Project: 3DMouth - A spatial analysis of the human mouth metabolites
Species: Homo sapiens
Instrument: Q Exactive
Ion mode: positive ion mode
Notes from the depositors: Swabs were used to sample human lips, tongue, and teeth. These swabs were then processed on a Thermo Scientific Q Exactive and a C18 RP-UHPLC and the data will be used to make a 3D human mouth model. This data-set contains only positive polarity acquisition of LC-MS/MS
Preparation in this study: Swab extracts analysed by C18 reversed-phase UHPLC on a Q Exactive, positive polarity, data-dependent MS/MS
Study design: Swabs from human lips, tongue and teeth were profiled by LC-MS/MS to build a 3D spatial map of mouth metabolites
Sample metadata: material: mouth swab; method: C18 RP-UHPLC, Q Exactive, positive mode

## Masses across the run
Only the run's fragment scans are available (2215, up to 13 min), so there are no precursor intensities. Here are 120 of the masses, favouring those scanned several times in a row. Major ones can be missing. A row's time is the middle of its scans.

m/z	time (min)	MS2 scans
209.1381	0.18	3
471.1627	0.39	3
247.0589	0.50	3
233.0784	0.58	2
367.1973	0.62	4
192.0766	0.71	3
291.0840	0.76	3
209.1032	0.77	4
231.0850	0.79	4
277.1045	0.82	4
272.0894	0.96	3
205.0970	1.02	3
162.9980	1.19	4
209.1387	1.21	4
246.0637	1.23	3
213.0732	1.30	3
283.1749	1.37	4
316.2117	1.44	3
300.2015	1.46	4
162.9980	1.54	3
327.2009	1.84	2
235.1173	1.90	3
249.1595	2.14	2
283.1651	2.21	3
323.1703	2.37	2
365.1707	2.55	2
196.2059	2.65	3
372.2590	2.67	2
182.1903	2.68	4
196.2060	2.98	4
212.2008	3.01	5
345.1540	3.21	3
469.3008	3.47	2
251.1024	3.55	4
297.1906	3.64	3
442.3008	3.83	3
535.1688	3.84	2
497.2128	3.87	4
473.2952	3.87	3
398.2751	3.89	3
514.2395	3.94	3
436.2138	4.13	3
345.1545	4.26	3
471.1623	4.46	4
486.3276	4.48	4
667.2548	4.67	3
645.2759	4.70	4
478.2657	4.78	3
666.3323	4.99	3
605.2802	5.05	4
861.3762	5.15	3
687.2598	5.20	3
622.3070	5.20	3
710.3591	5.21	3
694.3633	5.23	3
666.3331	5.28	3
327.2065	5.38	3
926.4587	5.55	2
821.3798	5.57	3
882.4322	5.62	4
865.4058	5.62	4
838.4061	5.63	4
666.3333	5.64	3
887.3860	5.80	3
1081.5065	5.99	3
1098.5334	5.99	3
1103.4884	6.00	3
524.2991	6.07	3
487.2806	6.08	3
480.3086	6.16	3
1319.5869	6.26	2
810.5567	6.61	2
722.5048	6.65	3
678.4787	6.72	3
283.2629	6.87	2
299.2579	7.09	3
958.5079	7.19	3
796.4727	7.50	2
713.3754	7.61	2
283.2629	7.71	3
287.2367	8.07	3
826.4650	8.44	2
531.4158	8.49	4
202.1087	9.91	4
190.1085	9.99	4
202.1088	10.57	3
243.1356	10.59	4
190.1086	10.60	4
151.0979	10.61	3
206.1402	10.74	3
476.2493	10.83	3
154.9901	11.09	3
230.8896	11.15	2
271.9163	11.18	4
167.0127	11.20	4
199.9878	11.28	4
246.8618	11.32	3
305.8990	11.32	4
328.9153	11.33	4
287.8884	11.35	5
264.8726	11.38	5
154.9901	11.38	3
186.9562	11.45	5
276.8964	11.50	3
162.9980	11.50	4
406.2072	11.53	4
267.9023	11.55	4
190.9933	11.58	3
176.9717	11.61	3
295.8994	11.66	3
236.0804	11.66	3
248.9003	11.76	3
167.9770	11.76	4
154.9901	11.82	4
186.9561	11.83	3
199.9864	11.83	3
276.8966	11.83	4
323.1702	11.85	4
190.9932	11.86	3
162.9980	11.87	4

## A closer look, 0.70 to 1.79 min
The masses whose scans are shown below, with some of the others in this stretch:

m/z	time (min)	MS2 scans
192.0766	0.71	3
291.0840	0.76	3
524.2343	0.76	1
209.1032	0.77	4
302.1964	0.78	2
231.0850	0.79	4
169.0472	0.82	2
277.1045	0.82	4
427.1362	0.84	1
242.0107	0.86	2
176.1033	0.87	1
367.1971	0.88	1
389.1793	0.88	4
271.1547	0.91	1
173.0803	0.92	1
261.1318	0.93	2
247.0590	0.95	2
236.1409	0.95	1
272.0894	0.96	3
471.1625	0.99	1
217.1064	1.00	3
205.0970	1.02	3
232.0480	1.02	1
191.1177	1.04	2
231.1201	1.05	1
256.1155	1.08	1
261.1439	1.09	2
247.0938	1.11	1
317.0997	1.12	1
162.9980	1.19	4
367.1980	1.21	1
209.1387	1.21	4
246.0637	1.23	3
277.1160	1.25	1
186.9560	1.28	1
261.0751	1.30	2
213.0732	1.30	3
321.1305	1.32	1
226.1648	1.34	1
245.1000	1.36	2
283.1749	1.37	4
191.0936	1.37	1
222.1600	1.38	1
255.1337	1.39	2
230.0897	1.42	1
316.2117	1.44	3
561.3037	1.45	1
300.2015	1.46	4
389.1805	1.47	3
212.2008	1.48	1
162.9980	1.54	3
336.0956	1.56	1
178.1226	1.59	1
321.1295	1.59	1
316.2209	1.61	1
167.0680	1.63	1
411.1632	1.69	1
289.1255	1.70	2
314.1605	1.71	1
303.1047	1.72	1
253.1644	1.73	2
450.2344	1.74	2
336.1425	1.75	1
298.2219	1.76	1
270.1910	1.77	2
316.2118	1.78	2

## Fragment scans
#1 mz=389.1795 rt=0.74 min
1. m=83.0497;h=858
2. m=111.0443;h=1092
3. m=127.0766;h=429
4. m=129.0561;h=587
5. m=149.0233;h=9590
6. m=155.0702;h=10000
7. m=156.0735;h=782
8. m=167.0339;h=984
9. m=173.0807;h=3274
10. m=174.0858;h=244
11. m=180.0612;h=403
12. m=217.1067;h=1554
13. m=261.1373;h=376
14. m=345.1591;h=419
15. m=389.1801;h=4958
[M+Na]+ of C17H26N4O5; a weak lead is NCC(=O)N1CCCC1C(=O)N1CCCC1C(=O)N1CCCC1C(=O)O or something close to it. (p = 0.68). Class: Polypeptides. Another ion of the same compound would help confirm this.
Peak formulas, by exact mass:
  83.0497 C5H7O+
  111.0443 C6H7O2+
  127.0766 C7H11O2+
  149.0233 C8H5O3+
  180.0612 C4H10N3O5+
  389.1801 precursor

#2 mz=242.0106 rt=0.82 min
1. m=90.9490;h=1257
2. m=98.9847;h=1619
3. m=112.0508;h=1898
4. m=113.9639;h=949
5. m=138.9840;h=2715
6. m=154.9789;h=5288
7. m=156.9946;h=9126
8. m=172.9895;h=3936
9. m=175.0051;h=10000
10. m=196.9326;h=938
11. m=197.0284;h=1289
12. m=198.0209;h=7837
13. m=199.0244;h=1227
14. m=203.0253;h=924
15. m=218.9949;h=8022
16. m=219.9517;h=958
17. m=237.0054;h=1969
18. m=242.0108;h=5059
Reads as iron adduct ion (FeC8H12NO4+). (p = 0.91)

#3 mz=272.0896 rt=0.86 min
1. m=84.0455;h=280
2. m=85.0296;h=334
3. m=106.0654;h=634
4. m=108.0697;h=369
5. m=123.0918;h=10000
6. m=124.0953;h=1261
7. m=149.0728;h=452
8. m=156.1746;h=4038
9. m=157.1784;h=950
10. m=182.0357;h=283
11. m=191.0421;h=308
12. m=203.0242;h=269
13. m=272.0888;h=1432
By mass alone: 123.0918 C7H11N2+, 106.0654 C7H8N+.

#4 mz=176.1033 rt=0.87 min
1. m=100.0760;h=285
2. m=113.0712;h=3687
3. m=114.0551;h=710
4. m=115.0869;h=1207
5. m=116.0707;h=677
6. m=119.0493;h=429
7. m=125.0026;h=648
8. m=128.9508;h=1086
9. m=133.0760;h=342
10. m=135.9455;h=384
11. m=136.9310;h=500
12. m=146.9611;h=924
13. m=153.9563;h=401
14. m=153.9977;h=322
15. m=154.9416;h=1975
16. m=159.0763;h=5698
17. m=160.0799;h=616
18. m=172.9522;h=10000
Ion formula C6H14N3O3+; adduct and structure open. Much of the strong signal is not assigned to this ion.

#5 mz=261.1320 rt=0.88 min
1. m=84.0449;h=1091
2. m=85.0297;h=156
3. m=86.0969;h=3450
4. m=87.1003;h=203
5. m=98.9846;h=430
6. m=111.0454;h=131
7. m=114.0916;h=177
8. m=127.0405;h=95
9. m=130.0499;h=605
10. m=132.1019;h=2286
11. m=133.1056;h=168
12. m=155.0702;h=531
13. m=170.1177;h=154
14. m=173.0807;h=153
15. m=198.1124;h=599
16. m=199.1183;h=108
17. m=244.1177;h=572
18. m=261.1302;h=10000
By mass alone: 86.0969 C5H12N+, 84.0449 C4H6NO+. Commonly read as 86.0969 (leucine or isoleucine immonium), 84.0449 (glutamate or glutamine fragment), though other structures fit.

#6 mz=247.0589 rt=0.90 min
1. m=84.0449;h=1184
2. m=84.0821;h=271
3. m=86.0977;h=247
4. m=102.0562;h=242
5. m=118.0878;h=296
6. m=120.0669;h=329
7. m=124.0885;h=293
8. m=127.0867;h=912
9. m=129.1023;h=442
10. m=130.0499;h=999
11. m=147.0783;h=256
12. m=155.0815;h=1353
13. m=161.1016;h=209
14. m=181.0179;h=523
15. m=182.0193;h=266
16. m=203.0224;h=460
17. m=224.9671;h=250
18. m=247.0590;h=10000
Tentative composition C9H12KN4O2+. Another ion of the same compound would help confirm this. (p = 0.88).
Peak formulas, by exact mass:
  84.0449 C4H6NO+ (C5H6KN3O lost)
  102.0562 C4H8NO2+ (C5H4KN3 lost)
  127.0867 C6H11N2O+ (C3HKN2O lost)
  203.0224 C8H8KN2O2+ (CH4N2 lost)
  247.0590 precursor

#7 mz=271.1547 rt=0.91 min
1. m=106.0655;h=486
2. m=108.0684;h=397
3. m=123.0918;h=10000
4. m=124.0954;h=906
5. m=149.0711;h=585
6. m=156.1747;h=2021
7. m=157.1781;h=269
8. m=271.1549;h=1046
Tentative composition C15H19N4O+. (p = 0.70).
Structure candidates for C15H18N4O [M+H]+, most likely first:
  0.45 1,3-bis(5-amino-2-methylphenyl)urea, Cc1ccc(N)cc1NC(=O)Nc1cc(N)ccc1C
  0.05 1,3-bis(3-amino-4-methylphenyl)urea, Cc1ccc(NC(=O)Nc2ccc(C)c(N)c2)cc1N
  0.03 1,3-bis(3-amino-2-methylphenyl)urea, Cc1c(N)cccc1NC(=O)Nc1cccc(N)c1C
  0.47 other
Peak formulas, by exact mass:
  106.0655 C7H8N+ (C8H11N3O lost)
  123.0918 C7H11N2+ (C8H8N2O lost)
  149.0711 C8H9N2O+ (C7H10N2 lost)
  271.1549 precursor

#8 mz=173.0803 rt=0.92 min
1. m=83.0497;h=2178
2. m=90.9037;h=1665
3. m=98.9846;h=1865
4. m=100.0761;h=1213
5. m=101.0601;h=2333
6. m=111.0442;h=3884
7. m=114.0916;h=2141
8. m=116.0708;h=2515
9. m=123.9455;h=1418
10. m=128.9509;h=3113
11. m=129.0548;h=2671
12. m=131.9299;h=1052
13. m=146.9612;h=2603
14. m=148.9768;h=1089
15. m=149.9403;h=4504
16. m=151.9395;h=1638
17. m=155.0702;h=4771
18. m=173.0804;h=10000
Tentative composition C8H13O4+. May be an in-source fragment.

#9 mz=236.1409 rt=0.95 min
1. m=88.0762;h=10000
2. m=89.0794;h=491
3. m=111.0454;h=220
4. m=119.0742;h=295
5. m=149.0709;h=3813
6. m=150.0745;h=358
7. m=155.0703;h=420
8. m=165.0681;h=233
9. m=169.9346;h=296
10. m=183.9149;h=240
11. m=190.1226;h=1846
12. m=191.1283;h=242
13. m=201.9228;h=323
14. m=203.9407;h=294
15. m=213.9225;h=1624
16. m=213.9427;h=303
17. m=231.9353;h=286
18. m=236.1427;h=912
Likely formula C12H17N3O2 ([M+H]+, ion C12H18N3O2+). (p = 0.95).
Structure candidates for C12H17N3O2 [M+H]+, most likely first:
  0.23 N-(3-amino-4-methylphenyl)morpholine-4-carboxamide, Cc1ccc(NC(=O)N2CCOCC2)cc1N
  0.05 N-(5-amino-2-methylphenyl)morpholine-4-carboxamide, Cc1ccc(N)cc1NC(=O)N1CCOCC1
  0.72 other
Peak formulas, by exact mass:
  88.0762 C4H10NO+ (C8H8N2O lost)
  149.0709 C8H9N2O+ (C4H9NO lost)
  236.1427 precursor

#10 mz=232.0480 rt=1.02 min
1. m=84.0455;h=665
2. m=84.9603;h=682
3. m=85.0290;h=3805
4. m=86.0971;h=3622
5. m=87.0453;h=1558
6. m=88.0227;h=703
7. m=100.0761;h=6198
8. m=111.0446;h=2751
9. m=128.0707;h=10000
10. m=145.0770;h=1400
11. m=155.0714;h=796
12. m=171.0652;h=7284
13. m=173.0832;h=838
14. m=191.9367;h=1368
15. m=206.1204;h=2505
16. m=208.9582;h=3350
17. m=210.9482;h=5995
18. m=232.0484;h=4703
By mass alone: 111.0446 C6H7O2+, 100.0761 C5H10NO+, 85.0290 C4H5O2+, 84.0455 C4H6NO+. Tentative formulas, best first: C8H11ClN3O3+, score 0.16.

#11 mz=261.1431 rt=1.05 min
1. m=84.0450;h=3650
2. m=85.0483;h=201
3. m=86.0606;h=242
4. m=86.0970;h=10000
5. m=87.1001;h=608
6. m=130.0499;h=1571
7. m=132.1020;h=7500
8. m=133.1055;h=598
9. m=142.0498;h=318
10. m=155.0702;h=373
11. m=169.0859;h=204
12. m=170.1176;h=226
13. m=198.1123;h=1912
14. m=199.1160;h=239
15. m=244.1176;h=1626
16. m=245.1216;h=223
Putatively gamma-Glutamylleucine (C11H20N2O5, [M+H]+): O=C(O)C(N)CCC(=O)NC(CC(C)C)C(=O)O No standard was run, so an isomer is possible. Class: Carboxylic acids and derivatives.
Peak formulas, by exact mass:
  84.0450 C4H6NO+ (C7H15NO4 lost)
  86.0606 C4H8NO+ (C7H13NO4 lost)
  86.0970 C5H12N+ (C6H9NO5 lost)
  130.0499 C5H8NO3+ (C6H13NO2 lost)
  132.1020 C6H14NO2+ (C5H7NO3 lost)
  142.0498 C6H8NO3+ (C5H13NO2 lost)
  169.0859 C9H13O3+ (C2H8N2O2 lost)
  170.1176 C9H16NO2+ (C2H5NO3 lost)
  198.1123 C10H16NO3+ (CH5NO2 lost)
  244.1176 C11H18NO5+ (NH3 lost)

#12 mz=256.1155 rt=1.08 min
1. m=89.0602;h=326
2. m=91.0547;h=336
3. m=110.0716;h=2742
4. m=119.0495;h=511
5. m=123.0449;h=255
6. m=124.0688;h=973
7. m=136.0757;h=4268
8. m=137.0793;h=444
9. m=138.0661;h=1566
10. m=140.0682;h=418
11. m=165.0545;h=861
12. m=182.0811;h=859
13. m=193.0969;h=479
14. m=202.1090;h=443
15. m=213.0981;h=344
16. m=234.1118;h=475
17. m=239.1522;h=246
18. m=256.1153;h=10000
Likely formula C10H19NO5 ([M+Na]+, ion C10H19NNaO5+). This scan alone may not settle the call. (p = 0.85).
Peak formulas, by exact mass:
  89.0602 C4H9O2+ (C6H10NNaO3 lost)
  91.0547 C7H7+
  119.0495 C8H7O+
  123.0449 C7H7O2+
  136.0757 C8H10NO+
  165.0545 C9H9O3+
  182.0811 C9H12NO3+
  202.1090 C9H16NO4+ (CH3NaO lost)
  256.1153 precursor

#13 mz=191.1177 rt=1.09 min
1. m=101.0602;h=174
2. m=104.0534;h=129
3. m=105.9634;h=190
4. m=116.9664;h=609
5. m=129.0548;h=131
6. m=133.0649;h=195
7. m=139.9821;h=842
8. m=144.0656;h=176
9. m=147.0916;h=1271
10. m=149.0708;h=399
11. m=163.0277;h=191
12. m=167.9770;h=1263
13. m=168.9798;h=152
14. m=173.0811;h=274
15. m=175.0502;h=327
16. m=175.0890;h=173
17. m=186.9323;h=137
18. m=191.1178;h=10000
Tentative composition C11H15N2O+. This scan alone may not settle the call.

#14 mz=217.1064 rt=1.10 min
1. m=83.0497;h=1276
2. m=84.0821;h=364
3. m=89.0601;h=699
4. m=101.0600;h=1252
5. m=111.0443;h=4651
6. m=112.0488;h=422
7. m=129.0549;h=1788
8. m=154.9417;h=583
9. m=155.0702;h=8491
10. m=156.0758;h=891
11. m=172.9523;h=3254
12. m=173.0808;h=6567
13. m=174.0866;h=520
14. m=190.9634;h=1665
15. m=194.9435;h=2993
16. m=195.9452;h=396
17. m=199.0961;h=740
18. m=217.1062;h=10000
Tentatively Lactone G (AA-DEG), O=C1CCCCC(=O)OCCOCCO1 (C10H16O5, [M+H]+). This scan alone may not settle the call. (p = 0.58).
Structure candidates for C10H16O5 [M+H]+, most likely first:
  0.58 Lactone G (AA-DEG), O=C1CCCCC(=O)OCCOCCO1
  0.42 other
Peak formulas, by exact mass:
  83.0497 C5H7O+ (C5H10O4 lost)
  89.0601 C4H9O2+ (C6H8O3 lost)
  101.0600 C5H9O2+ (C5H8O3 lost)
  111.0443 C6H7O2+ (C4H10O3 lost)
  129.0549 C6H9O3+ (C4H8O2 lost)
  173.0808 C8H13O4+ (C2H4O lost)
  199.0961 C10H15O4+ (H2O lost)
  217.1062 precursor

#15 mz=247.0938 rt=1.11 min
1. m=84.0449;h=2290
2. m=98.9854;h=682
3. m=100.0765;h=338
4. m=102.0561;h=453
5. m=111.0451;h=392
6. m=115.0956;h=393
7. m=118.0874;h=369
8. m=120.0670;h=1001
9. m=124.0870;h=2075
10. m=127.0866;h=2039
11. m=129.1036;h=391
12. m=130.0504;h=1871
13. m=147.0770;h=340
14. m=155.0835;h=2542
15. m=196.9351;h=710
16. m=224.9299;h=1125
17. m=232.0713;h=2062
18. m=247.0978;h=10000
By mass alone: 147.0770 C5H11N2O3+, 130.0504 C5H8NO3+, 124.0870 C6H10N3+, 118.0874 C5H12NO2+, 111.0451 C6H7O2+, 100.0765 C5H10NO+, 84.0449 C4H6NO+. Commonly read as 84.0449 (glutamate or glutamine fragment), though other structures fit.

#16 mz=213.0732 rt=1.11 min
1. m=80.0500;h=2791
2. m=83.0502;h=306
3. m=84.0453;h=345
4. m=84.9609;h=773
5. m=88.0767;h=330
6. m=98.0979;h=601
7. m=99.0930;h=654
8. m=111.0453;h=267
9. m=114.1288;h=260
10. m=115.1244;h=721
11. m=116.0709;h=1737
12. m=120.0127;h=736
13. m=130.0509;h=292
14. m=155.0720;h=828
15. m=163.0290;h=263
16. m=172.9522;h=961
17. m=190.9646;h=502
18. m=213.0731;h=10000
Tentative composition C8H14NaO5+. This scan alone may not settle the call.

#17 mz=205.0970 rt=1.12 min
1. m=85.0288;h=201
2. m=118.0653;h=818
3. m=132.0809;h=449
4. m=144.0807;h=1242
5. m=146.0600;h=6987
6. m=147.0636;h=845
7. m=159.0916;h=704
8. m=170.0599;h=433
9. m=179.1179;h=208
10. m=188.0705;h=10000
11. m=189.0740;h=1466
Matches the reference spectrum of Tryptophan. Formula C11H12N2O2, ion [M+H]+, structure NC(Cc1c[nH]c2ccccc12)C(=O)O. Alternative with the same formula: O=C(O)CNCc1c[nH]c2ccccc12. Class: Organoheterocyclic compounds > Indoles and derivatives.
Peak formulas, by exact mass:
  118.0653 C8H8N+ (C3H5NO2 lost)
  132.0809 C9H10N+ (C2H3NO2 lost)
  144.0807 C10H10N+ (CH3NO2 lost)
  146.0600 C9H8NO+ (C2H5NO lost)
  159.0916 C10H11N2+ (CH2O2 lost)
  170.0599 C11H8NO+ (H2O + NH3 lost)
  188.0705 C11H10NO2+ (NH3 lost)

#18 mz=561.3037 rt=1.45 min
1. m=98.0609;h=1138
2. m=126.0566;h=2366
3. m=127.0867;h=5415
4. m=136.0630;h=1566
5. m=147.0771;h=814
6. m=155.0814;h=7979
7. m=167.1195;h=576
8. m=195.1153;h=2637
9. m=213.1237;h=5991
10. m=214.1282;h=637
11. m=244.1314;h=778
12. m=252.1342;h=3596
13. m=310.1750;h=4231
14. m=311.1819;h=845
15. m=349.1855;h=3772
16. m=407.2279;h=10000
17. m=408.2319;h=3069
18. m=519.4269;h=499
Likely formula C27H40N6O7 ([M+H]+, ion C27H41N6O7+). (p = 0.97). Class: Polypeptides.
Structure candidates for C27H40N6O7 [M+H]+, most likely first:
  0.47 NCC(=O)N1CCCC1C(=O)N1CCCC1C(=O)N1CCCC1C(=O)N1CCCC1C(=O)N1CCCC1C(=O)O
  0.06 O=C(NCC(=O)N1CCCC1C(=O)N1CCCC1C(=O)N1CCCC1C(=O)N1CCCC1C(=O)O)C1CCCN1 (in silico)
  0.47 other
Peak formulas, by exact mass:
  98.0609 C5H8NO+
  127.0867 C6H11N2O+
  147.0771 C5H11N2O3+
  213.1237 C10H17N2O3+
  252.1342 C12H18N3O3+

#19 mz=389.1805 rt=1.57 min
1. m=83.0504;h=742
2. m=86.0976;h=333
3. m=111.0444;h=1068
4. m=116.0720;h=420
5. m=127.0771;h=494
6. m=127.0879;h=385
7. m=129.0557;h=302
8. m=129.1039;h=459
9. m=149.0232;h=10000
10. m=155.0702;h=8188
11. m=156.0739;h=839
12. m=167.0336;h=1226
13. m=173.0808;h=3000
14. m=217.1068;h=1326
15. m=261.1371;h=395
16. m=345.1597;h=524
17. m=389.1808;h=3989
Tentatively 1,4,7,14,17-pentaoxacyclotricosane-8,13,18,23-tetrone, O=C1CCCCC(=O)OCCOC(=O)CCCCC(=O)OCCOCCO1 (C18H28O9, [M+H]+). (p = 0.64).
Structure candidates for C18H28O9 [M+H]+, most likely first:
  0.64 1,4,7,14,17-pentaoxacyclotricosane-8,13,18,23-tetrone, O=C1CCCCC(=O)OCCOC(=O)CCCCC(=O)OCCOCCO1
  0.36 other
Peak formulas, by exact mass:
  111.0444 C6H7O2+
  149.0232 C8H5O3+
  167.0336 C8H7O4+
  173.0808 C8H13O4+
  217.1068 C10H17O5+ (C8H12O4 lost)
  389.1808 precursor

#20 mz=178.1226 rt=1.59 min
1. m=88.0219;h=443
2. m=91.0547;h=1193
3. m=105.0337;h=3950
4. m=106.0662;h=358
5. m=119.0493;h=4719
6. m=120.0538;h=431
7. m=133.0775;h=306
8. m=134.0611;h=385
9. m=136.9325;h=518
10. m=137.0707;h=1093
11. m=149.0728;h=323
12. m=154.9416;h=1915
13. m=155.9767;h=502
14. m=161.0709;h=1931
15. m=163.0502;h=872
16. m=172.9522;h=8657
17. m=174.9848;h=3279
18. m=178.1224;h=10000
Tentative composition C11H16NO+.

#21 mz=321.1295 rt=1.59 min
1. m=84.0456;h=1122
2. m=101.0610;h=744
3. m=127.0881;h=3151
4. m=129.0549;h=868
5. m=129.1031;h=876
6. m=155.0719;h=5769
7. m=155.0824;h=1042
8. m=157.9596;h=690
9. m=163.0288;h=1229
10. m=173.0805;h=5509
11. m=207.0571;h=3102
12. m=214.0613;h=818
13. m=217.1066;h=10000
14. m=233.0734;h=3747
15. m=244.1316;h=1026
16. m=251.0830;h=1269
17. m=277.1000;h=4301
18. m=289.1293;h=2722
By mass alone: 129.1031 C6H13N2O+.

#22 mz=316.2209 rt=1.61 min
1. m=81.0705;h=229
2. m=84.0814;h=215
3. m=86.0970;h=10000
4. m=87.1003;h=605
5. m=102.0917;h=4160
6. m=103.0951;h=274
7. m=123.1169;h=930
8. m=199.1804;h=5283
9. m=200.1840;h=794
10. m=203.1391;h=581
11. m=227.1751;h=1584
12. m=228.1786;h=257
Likely formula C15H29N3O4 ([M+H]+, ion C15H30N3O4+). (p = 0.99).
Peak formulas, by exact mass:
  86.0970 C5H12N+
  102.0917 C5H12NO+
  123.1169 C9H15+ (C6H15N3O4 lost)
  199.1804 C11H23N2O+ (C4H7NO3 lost)
  203.1391 C9H19N2O3+ (C6H11NO lost)
  227.1751 C12H23N2O2+ (C3H7NO2 lost)

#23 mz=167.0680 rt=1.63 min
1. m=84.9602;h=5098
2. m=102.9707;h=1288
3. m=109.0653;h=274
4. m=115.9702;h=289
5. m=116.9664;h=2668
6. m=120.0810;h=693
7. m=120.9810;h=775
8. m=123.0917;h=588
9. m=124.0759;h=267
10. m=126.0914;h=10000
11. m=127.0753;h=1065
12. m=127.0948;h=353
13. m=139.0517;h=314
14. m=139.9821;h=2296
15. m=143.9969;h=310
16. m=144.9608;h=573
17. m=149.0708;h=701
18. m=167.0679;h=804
No annotation.

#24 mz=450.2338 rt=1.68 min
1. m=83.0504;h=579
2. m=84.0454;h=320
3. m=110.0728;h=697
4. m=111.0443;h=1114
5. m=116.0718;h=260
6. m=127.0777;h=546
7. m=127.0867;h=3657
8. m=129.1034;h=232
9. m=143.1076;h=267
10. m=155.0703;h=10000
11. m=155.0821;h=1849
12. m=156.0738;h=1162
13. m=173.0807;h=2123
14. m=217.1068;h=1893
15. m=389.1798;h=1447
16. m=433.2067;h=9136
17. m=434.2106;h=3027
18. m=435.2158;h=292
[M+NH4]+ of C20H32O10, probably 1,4,7,14,17,20-hexaoxacyclohexacosane-8,13,21,26-tetrone, O=C1CCCCC(=O)OCCOCCOC(=O)CCCCC(=O)OCCOCCO1. (p = 0.72). Class: Carboxylic acids and derivatives.
Structure candidates for C20H32O10 [M+NH4]+, most likely first:
  0.72 1,4,7,14,17,20-hexaoxacyclohexacosane-8,13,21,26-tetrone, O=C1CCCCC(=O)OCCOCCOC(=O)CCCCC(=O)OCCOCCO1
  0.28 other
Peak formulas, by exact mass:
  111.0443 C6H7O2+
  173.0807 C8H13O4+
  217.1068 C10H17O5+
  389.1798 C18H29O9+ (C2H7NO lost)
  433.2067 C20H33O10+ (NH3 lost)

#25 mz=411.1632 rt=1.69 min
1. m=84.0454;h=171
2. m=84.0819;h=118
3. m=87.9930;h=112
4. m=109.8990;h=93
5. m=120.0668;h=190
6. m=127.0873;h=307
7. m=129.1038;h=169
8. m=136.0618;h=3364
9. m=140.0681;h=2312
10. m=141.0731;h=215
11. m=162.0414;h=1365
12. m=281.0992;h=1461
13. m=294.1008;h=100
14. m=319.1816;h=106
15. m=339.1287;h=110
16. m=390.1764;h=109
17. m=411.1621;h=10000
Likely formula C16H22N6O7 ([M+H]+, ion C16H23N6O7+). (p = 0.77).
Structure candidates for C16H22N6O7 [M+H]+, most likely first:
  0.13 CCC1OC(n2cnc3c(NC(=O)NC(C(=O)O)C(C)O)ncnc32)C(O)C1O (in silico)
  0.87 other
Peak formulas, by exact mass:
  84.0454 C4H6NO+
  120.0668 C4H10NO3+
  127.0873 C6H11N2O+
  136.0618 C5H6N5+
  162.0414 C6H4N5O+
  281.0992 C10H13N6O4+ (C6H10O3 lost)
  411.1621 precursor

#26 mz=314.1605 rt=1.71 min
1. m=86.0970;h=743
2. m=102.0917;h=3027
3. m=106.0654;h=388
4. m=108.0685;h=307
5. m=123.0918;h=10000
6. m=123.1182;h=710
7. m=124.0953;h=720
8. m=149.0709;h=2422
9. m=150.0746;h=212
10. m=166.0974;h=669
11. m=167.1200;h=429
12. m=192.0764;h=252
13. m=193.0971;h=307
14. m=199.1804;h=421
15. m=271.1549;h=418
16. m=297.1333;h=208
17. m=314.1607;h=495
By mass alone: 166.0974 C8H12N3O+, 123.0918 C7H11N2+, 102.0917 C5H12NO+, 86.0970 C5H12N+. Tentative formulas, best first: C16H20N5O2+, score 0.12.

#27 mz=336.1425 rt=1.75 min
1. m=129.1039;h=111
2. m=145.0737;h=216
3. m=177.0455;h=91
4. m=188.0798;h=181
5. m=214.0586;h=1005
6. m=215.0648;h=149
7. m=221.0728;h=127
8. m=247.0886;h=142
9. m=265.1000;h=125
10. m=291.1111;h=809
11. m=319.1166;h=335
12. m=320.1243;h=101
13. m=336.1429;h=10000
Tentative composition C16H19N5NaO2+. This scan alone may not settle the call. (p = 0.70).
Peak formulas, by exact mass:
  145.0737 C7H10N2Na+ (C9H9N3O2 lost)
  188.0798 C8H11N3NaO+ (C8H8N2O lost)
  214.0586 C9H9N3NaO2+ (C7H10N2 lost)
  319.1166 C16H16N4NaO2+ (NH3 lost)
  320.1243 C16H17N4NaO2+•
  336.1429 precursor

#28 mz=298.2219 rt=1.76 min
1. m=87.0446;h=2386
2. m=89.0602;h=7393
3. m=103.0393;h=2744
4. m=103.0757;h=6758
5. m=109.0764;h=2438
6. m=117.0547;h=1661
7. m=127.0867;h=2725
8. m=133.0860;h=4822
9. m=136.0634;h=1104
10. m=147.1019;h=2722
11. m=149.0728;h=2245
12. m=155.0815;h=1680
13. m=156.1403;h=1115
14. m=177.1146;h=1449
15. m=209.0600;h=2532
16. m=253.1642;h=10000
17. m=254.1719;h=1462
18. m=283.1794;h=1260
Tentative composition C13H32NO6+. (p = 0.57).
Peak formulas, by exact mass:
  87.0446 C4H7O2+
  89.0602 C4H9O2+
  103.0393 C4H7O3+
  103.0757 C5H11O2+
  117.0547 C5H9O3+
  147.1019 C7H15O3+
  253.1642 C11H25O6+ (C2H7N lost)

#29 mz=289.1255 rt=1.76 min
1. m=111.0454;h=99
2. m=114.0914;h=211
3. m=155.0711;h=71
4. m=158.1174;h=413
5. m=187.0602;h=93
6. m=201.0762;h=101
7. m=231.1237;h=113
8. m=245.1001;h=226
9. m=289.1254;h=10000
Ion formula C11H22NaO7+; adduct and structure open. Another ion of the same compound would help confirm this.

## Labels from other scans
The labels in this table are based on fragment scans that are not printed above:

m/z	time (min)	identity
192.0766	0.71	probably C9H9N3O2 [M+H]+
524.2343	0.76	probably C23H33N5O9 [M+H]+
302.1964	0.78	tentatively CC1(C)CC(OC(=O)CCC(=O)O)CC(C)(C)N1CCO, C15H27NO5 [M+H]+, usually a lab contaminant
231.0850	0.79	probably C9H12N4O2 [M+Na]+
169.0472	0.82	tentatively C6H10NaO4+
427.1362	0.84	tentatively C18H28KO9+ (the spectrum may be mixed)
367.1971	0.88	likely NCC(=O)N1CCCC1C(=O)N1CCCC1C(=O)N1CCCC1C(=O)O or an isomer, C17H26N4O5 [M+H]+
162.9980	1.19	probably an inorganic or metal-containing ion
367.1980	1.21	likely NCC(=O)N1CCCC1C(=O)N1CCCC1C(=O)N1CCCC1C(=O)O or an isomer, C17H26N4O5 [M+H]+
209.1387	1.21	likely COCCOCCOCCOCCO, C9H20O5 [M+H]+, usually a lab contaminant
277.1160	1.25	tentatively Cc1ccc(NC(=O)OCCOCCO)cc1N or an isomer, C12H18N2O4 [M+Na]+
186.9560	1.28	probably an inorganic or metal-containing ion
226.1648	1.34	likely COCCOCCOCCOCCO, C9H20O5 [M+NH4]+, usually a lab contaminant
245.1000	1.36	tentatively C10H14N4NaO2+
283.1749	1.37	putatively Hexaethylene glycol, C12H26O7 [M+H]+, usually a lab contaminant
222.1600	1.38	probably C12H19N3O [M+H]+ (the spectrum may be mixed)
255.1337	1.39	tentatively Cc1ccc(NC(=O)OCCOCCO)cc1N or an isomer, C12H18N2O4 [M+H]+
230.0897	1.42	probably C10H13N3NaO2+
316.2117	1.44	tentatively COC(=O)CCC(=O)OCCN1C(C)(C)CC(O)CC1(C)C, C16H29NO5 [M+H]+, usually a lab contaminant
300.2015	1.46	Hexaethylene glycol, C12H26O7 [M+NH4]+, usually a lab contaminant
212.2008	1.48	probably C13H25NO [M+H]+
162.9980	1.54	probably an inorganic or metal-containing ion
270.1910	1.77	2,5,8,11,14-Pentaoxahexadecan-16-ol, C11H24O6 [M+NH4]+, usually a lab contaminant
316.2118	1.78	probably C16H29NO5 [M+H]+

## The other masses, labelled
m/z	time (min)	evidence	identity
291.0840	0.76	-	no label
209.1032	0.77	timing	probably [M+NH4]+ of the molecule that gives 192.0766 (C9H9N3O2)
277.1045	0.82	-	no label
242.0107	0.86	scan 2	probably an iron adduct ion
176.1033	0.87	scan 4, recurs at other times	probably C6H14N3O3+ (the spectrum may be mixed) (perhaps background, or a peak's tail)
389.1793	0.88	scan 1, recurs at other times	tentatively NCC(=O)N1CCCC1C(=O)N1CCCC1C(=O)N1CCCC1C(=O)O or an isomer, C17H26N4O5 [M+Na]+ (perhaps background, or a peak's tail)
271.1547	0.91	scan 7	tentatively C15H19N4O+
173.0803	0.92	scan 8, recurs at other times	tentatively C8H13O4+ (perhaps background, or a peak's tail)
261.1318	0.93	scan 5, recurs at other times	no label (perhaps background, or a peak's tail)
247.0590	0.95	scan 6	tentatively C9H12KN4O2+
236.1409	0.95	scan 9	probably C12H17N3O2 [M+H]+
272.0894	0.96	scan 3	no label
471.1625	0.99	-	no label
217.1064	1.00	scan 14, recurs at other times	tentatively Lactone G (AA-DEG), C10H16O5 [M+H]+, usually a lab contaminant (perhaps background, or a peak's tail)
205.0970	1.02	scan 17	putatively Tryptophan or an isomer, C11H12N2O2 [M+H]+
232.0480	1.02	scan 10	no label
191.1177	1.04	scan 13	tentatively C11H15N2O+
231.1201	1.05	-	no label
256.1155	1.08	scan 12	probably C10H19NO5 [M+Na]+
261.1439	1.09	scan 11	putatively gamma-Glutamylleucine or an isomer, C11H20N2O5 [M+H]+
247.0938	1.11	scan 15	no label
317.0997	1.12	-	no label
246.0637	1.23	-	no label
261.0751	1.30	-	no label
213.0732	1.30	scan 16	tentatively C8H14NaO5+
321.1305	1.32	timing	probably [M+K]+ of the molecule that gives 283.1749 (putatively Hexaethylene glycol), usually a lab contaminant
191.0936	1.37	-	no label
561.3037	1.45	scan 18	probably C27H40N6O7 [M+H]+
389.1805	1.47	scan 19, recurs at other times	tentatively 1,4,7,14,17-pentaoxacyclotricosane-8,13,18,23-tetrone, C18H28O9 [M+H]+, usually a lab contaminant (perhaps background, or a peak's tail)
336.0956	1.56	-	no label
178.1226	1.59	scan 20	tentatively C11H16NO+
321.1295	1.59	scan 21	no label
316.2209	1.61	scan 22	probably C15H29N3O4 [M+H]+
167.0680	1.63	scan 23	no label
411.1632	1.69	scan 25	probably C16H22N6O7 [M+H]+
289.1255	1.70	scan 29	probably C11H22NaO7+
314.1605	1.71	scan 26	no label
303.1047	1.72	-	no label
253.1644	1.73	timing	probably [M+H]+ of the molecule that gives 270.1910 (2,5,8,11,14-Pentaoxahexadecan-16-ol), usually a lab contaminant
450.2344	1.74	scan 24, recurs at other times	likely 1,4,7,14,17,20-hexaoxacyclohexacosane-8,13,21,26-tetrone, C20H32O10 [M+NH4]+, usually a lab contaminant (perhaps background, or a peak's tail)
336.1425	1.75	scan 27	tentatively C16H19N5NaO2+
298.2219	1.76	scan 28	tentatively C13H32NO6+, in a PEG-type series, so probably a contaminant

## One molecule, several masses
- At 0.71 min, 2 masses probably come from one molecule, C9H9N3O2: 192.0766 [M+H]+ and 209.1032 [M+NH4]+.
- At 1.37 min, 2 masses probably come from one molecule, putatively Hexaethylene glycol (C12H26O7), usually a lab contaminant: 283.1749 [M+H]+ and 321.1305 [M+K]+.
- At 1.77 min, 2 masses probably come from one molecule, 2,5,8,11,14-Pentaoxahexadecan-16-ol (C11H24O6), usually a lab contaminant: 270.1910 [M+NH4]+ and 253.1644 [M+H]+.